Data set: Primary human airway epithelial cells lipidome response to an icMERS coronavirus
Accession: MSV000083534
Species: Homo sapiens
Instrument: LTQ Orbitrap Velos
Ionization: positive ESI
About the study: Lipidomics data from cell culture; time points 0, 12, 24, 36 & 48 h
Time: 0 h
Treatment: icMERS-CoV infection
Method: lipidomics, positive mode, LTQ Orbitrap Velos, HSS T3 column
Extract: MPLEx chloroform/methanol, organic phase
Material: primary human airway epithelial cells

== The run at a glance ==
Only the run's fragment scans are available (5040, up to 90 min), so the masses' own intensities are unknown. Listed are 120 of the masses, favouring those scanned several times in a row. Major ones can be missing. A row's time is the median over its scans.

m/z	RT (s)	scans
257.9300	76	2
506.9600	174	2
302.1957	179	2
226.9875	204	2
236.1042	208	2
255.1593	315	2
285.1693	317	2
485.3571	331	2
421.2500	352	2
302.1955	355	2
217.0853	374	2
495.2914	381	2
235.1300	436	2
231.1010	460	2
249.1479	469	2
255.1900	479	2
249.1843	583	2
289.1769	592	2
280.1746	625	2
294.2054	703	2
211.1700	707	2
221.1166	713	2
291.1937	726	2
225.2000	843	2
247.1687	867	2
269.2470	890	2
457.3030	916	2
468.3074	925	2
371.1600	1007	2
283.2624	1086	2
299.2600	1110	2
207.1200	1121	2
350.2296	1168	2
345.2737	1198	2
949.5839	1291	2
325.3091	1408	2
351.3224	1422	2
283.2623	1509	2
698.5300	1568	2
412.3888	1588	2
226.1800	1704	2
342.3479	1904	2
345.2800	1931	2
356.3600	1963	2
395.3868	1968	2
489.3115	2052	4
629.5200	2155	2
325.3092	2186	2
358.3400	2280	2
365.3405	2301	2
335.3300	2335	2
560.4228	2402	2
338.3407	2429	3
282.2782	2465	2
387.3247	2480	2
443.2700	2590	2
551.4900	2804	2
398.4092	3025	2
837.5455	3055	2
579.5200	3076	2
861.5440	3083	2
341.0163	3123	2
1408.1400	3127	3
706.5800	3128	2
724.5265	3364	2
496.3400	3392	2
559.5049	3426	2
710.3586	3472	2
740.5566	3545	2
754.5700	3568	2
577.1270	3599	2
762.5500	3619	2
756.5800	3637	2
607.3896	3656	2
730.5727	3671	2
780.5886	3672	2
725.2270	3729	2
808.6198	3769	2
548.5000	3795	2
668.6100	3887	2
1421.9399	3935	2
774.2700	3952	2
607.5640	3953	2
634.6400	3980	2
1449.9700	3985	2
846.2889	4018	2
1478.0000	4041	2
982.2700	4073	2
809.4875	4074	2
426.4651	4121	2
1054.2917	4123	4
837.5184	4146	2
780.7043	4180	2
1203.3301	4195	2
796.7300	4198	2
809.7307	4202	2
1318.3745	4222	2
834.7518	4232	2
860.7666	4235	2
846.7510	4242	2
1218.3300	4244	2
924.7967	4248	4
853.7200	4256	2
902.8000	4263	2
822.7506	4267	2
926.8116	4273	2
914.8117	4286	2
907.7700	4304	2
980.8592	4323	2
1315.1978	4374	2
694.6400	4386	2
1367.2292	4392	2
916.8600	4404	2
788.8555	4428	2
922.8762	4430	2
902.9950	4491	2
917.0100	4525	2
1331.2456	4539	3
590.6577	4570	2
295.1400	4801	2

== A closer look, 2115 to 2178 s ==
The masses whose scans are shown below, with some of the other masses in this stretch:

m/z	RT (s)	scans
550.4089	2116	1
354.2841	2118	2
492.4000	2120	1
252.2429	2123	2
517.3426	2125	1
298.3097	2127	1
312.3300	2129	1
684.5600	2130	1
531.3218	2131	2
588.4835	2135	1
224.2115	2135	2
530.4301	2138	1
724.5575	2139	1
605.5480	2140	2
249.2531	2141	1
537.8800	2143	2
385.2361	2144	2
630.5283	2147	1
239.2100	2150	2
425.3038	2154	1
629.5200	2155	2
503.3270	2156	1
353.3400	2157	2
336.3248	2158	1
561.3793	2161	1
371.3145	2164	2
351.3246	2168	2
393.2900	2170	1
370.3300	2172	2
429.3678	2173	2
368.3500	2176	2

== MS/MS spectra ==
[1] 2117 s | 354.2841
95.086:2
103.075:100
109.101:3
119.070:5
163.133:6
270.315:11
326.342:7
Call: Ion formula probably C17H40NO6+. (p = 0.68). Class: Organooxygen compounds.
Assigned peaks: 103.075 C5H11O2+; 119.070 C5H11O3+; 163.133 C8H19O3+
Structure candidates for C17H36O6 [M+NH4]+, most likely first: CCCCOCCOCCOCOCCOCCOCCCC 0.30; none of these 0.70

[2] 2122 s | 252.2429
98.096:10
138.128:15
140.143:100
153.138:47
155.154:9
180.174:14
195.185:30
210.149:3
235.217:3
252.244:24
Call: C15H30N3+; most likely C15H29N3 as [M+H]+. No structure assigned. (p = 0.98).
Assigned peaks: 98.096 C6H12N+; 138.128 C9H16N+; 140.143 C9H18N+; 153.138 C9H17N2+; 155.154 C9H19N2+; 180.174 C12H22N+; 195.185 C12H23N2+; 252.244 C15H30N3+ precursor

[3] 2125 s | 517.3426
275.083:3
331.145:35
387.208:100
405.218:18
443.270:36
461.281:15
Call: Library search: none. Ranked ion formulas (unconfirmed): C31H50O4P+ 0.55. The first would be C31H49O4P as [M+H]+. Under C31H50O4P+: fragments: 461.281 C27H42O4P+, 443.270 C27H40O3P+, 405.218 C23H34O4P+, 387.208 C23H32O3P+, 331.145 C19H24O3P+. Neutral losses: C4H8 to 461.281.

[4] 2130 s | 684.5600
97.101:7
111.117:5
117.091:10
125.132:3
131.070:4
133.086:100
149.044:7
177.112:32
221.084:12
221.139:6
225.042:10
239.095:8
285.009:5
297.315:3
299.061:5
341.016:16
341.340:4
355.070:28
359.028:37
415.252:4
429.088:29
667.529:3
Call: Reads as siloxane background ion. (p = 0.95)

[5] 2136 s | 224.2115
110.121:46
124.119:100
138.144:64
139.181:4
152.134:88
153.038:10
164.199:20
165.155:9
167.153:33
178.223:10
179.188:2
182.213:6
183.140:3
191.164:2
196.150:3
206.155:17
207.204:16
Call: Ion formula C13H26N3+; adduct and structure open. A better scan would help confirm this. Some main peaks are unassigned, so the spectrum may be mixed.

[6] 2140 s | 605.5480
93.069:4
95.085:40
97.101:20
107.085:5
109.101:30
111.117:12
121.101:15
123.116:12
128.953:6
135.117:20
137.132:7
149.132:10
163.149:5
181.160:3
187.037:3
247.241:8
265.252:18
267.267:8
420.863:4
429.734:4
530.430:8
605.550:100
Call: C39H73O4+; most likely C39H74O5 as [M+H-H2O]+. No structure assigned. (p = 0.92). Class: Glycerolipids.
Assigned peaks: 93.069 C7H9+; 95.085 C7H11+; 97.101 C7H13+; 107.085 C8H11+; 109.101 C8H13+; 111.117 C8H15+; 121.101 C9H13+; 123.116 C9H15+; 135.117 C10H15+; 137.132 C10H17+; 149.132 C11H17+; 163.149 C12H19+; 247.241 C18H31+; 265.252 C18H33O+; 267.267 C18H35O+; 605.550 C39H73O4+ precursor

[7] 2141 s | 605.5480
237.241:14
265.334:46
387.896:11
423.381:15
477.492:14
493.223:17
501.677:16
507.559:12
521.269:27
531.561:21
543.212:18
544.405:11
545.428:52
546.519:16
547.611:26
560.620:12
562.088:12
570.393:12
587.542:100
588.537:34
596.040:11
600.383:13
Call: Ion formula probably C39H73O4+.

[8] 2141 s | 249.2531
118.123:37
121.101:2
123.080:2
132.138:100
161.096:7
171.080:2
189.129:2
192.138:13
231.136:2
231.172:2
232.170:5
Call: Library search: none. No confident formula. Small ions: 132.138 C7H18NO+, 118.123 C6H16NO+.

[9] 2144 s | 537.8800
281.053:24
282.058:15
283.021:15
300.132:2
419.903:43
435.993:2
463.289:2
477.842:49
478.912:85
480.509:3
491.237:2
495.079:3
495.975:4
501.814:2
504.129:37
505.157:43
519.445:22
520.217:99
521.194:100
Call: Reads as inorganic or metal-containing ion. A better scan would help confirm this. (p = 0.77)

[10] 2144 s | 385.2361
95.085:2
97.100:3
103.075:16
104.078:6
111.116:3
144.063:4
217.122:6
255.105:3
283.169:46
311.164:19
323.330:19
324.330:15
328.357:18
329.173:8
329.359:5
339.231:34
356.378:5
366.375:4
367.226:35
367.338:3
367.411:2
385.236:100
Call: C24H33O4+; most likely C24H32O4 as [M+H]+. No structure assigned. (p = 0.70).
Assigned peaks: 95.085 C7H11+; 97.100 C7H13+; 103.075 C5H11O2+; 111.116 C8H15+; 217.122 C14H17O2+; 283.169 C19H23O2+; 311.164 C20H23O3+; 329.173 C20H25O4+; 339.231 C23H31O2+; 367.226 C24H31O3+; 385.236 C24H33O4+ precursor

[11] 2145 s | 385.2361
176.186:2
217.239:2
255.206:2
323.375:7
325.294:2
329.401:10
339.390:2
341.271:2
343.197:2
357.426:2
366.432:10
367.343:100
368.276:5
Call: Ion formula C24H33O4+; adduct and structure open. A better scan would help confirm this. Some main peaks are unassigned, so the spectrum may be mixed.

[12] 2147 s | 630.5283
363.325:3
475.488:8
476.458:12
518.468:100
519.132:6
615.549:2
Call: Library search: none. Ranked ion formulas (unconfirmed): C36H72NO7+ 0.69.

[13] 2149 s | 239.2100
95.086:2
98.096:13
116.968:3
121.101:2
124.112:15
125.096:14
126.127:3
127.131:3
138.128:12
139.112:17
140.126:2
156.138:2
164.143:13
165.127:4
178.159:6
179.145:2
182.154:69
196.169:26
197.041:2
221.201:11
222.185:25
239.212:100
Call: Ion formula C14H27N2O+; adduct and structure open. (p = 0.95).
Assigned peaks: 98.096 C6H12N+; 124.112 C8H14N+; 125.096 C8H13O+; 126.127 C8H16N+; 138.128 C9H16N+; 139.112 C9H15O+; 164.143 C11H18N+; 165.127 C11H17O+; 178.159 C12H20N+; 182.154 C11H20NO+; 196.169 C12H22NO+; 221.201 C14H25N2+; 222.185 C14H24NO+; 239.212 C14H27N2O+ precursor

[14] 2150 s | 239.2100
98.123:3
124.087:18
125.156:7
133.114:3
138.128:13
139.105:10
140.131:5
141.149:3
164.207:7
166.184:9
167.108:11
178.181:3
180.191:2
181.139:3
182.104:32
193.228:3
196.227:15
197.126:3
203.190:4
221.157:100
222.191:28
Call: Ion formula C14H27N2O+; adduct and structure open. A better scan would help confirm this. Some main peaks are unassigned, so the spectrum may be mixed.

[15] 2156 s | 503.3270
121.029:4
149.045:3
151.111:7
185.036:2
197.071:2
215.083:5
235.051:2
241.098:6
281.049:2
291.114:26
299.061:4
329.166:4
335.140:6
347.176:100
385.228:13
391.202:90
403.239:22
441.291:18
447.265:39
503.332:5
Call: C30H48O4P+; most likely C30H47O4P as [M+H]+. No structure assigned. (p = 0.96). Class: Benzene and substituted derivatives.
Assigned peaks: 151.111 C10H15O+; 215.083 C10H16O3P+; 241.098 C12H18O3P+; 291.114 C16H20O3P+; 335.140 C18H24O4P+; 347.176 C20H28O3P+; 391.202 C22H32O4P+; 403.239 C24H36O3P+; 447.265 C26H40O4P+; 503.332 C30H48O4P+ precursor
Structure candidates for C30H47O4P [M+H]+, most likely first: bis(2,4-ditert-butylphenyl) 2-hydroxyethyl phosphite, CC(C)(C)c1ccc(OP(OCCO)Oc2ccc(C(C)(C)C)cc2C(C)(C)C)c(C(C)(C)C)c1 0.24; none of these 0.76

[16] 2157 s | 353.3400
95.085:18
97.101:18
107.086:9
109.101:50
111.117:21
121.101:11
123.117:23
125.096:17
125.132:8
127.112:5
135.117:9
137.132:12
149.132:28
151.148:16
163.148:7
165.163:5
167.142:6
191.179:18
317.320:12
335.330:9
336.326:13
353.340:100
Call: C23H45O2+; most likely C23H44O2 as [M+H]+. No structure assigned. (p = 0.91).
Assigned peaks: 95.085 C7H11+; 97.101 C7H13+; 107.086 C8H11+; 109.101 C8H13+; 111.117 C8H15+; 121.101 C9H13+; 123.117 C9H15+; 125.096 C8H13O+; 125.132 C9H17+; 127.112 C8H15O+; 135.117 C10H15+; 137.132 C10H17+; 149.132 C11H17+; 151.148 C11H19+; 163.148 C12H19+; 165.163 C12H21+; 167.142 C11H19O+; 191.179 C14H23+; 317.320 C23H41+; 335.330 C23H43O+; 353.340 C23H45O2+ precursor

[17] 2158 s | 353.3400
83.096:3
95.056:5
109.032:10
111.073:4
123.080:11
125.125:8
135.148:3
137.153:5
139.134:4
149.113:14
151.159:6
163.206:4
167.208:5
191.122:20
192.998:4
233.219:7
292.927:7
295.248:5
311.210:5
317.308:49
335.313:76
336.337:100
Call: Ion formula C23H45O2+; adduct and structure open. A better scan would help confirm this. Some main peaks are unassigned, so the spectrum may be mixed.

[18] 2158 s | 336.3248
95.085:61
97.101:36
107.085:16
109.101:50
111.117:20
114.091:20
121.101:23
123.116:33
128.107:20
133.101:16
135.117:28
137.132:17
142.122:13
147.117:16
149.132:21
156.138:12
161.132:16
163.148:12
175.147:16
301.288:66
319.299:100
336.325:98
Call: Ion formula C22H42NO+; adduct and structure open. (p = 0.98).
Assigned peaks: 95.085 C7H11+; 97.101 C7H13+; 107.085 C8H11+; 109.101 C8H13+; 111.117 C8H15+; 114.091 C6H12NO+; 121.101 C9H13+; 123.116 C9H15+; 128.107 C7H14NO+; 133.101 C10H13+; 135.117 C10H15+; 137.132 C10H17+; 142.122 C8H16NO+; 147.117 C11H15+; 149.132 C11H17+; 156.138 C9H18NO+; 161.132 C12H17+; 163.148 C12H19+; 175.147 C13H19+; 301.288 C22H37+; 319.299 C22H39O+; 336.325 C22H42NO+ precursor

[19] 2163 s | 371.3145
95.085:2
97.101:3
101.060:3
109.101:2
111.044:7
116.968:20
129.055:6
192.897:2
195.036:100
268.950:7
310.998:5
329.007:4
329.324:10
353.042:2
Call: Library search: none. No confident formula. Small ions: 129.055 C6H9O3+, 111.044 C6H7O2+.

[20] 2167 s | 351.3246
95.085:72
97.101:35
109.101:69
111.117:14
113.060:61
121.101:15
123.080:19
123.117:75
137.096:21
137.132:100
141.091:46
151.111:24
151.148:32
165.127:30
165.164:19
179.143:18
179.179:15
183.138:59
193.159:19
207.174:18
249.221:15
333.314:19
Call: Ion formula C23H43O2+; adduct and structure open. (p = 0.98).
Assigned peaks: 95.085 C7H11+; 97.101 C7H13+; 109.101 C8H13+; 111.117 C8H15+; 113.060 C6H9O2+; 121.101 C9H13+; 123.080 C8H11O+; 123.117 C9H15+; 137.096 C9H13O+; 137.132 C10H17+; 141.091 C8H13O2+; 151.111 C10H15O+; 151.148 C11H19+; 165.127 C11H17O+; 165.164 C12H21+; 179.143 C12H19O+; 179.179 C13H23+; 183.138 C11H19O2+; 193.159 C13H21O+; 207.174 C14H23O+; 249.221 C17H29O+; 333.314 C23H41O+

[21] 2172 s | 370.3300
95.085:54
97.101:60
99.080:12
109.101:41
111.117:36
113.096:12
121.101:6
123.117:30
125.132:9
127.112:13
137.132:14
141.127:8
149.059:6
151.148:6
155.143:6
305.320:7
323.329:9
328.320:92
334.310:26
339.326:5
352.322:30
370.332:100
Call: C22H44NO3+; most likely C22H43NO3 as [M+H]+. No structure assigned. (p = 0.95).
Assigned peaks: 95.085 C7H11+; 97.101 C7H13+; 99.080 C6H11O+; 109.101 C8H13+; 111.117 C8H15+; 113.096 C7H13O+; 121.101 C9H13+; 123.117 C9H15+; 125.132 C9H17+; 127.112 C8H15O+; 137.132 C10H17+; 141.127 C9H17O+; 151.148 C11H19+; 155.143 C10H19O+; 328.320 C20H42NO2+; 334.310 C22H40NO+; 370.332 C22H44NO3+ precursor

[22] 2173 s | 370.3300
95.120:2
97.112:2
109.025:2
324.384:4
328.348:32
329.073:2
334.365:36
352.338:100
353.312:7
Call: Ion formula C22H44NO3+; adduct and structure open. A better scan would help confirm this. Some main peaks are unassigned, so the spectrum may be mixed.

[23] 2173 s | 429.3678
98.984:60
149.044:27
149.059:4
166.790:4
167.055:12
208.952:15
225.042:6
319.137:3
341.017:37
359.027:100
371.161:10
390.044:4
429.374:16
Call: Reads as siloxane background ion. (p = 0.95)

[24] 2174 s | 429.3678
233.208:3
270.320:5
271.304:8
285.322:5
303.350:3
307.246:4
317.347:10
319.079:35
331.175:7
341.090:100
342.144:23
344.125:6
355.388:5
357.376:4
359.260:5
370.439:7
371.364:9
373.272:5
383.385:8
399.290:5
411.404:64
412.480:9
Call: Ion formula probably C27H50NaO2+. Another ion of the same compound would help confirm this. Some main peaks are unassigned, so the spectrum may be mixed.

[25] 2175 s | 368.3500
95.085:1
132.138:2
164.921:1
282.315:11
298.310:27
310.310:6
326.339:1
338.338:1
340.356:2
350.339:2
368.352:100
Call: Ion formula C23H46NO2+; adduct and structure open. (p = 0.99).
Assigned peaks: 132.138 C7H18NO+; 282.315 C19H40N+; 298.310 C19H40NO+; 310.310 C20H40NO+; 340.356 C22H46NO+; 368.352 C23H46NO2+ precursor

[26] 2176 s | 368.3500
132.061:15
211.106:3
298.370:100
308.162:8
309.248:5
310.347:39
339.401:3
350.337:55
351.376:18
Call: Ion formula C23H46NO2+; adduct and structure open. A better scan would help confirm this.

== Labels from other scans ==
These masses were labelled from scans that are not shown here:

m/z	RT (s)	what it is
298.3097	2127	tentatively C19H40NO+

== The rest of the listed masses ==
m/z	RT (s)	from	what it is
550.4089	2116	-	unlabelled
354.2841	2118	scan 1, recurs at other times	tentatively C17H40NO6+ (perhaps background, or a peak's tail)
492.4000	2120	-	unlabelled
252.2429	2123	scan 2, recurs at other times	probably C15H29N3 [M+H]+ (perhaps background, or a peak's tail)
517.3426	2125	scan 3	unlabelled
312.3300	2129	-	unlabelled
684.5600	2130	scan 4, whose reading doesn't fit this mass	unlabelled
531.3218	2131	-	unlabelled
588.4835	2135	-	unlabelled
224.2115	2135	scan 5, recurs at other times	probably C13H26N3+ (the spectrum may be mixed) (perhaps background, or a peak's tail)
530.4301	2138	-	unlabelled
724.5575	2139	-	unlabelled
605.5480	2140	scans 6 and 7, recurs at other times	probably C39H74O5 [M+H-H2O]+ (perhaps background, or a peak's tail)
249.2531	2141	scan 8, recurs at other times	unlabelled (perhaps background, or a peak's tail)
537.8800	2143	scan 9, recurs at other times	probably an inorganic or metal-containing ion (perhaps background, or a peak's tail)
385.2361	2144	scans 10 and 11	probably C24H32O4 [M+H]+
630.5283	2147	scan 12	unlabelled
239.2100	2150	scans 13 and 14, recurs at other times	C14H27N2O+ (perhaps background, or a peak's tail)
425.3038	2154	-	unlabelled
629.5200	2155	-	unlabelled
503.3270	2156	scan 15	probably C30H47O4P [M+H]+
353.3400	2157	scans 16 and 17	probably C23H44O2 [M+H]+
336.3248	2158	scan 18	C22H42NO+
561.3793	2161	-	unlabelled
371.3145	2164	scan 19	unlabelled
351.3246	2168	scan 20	C23H43O2+
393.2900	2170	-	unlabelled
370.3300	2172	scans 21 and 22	probably C22H43NO3 [M+H]+
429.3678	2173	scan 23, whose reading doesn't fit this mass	unlabelled
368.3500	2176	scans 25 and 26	C23H46NO2+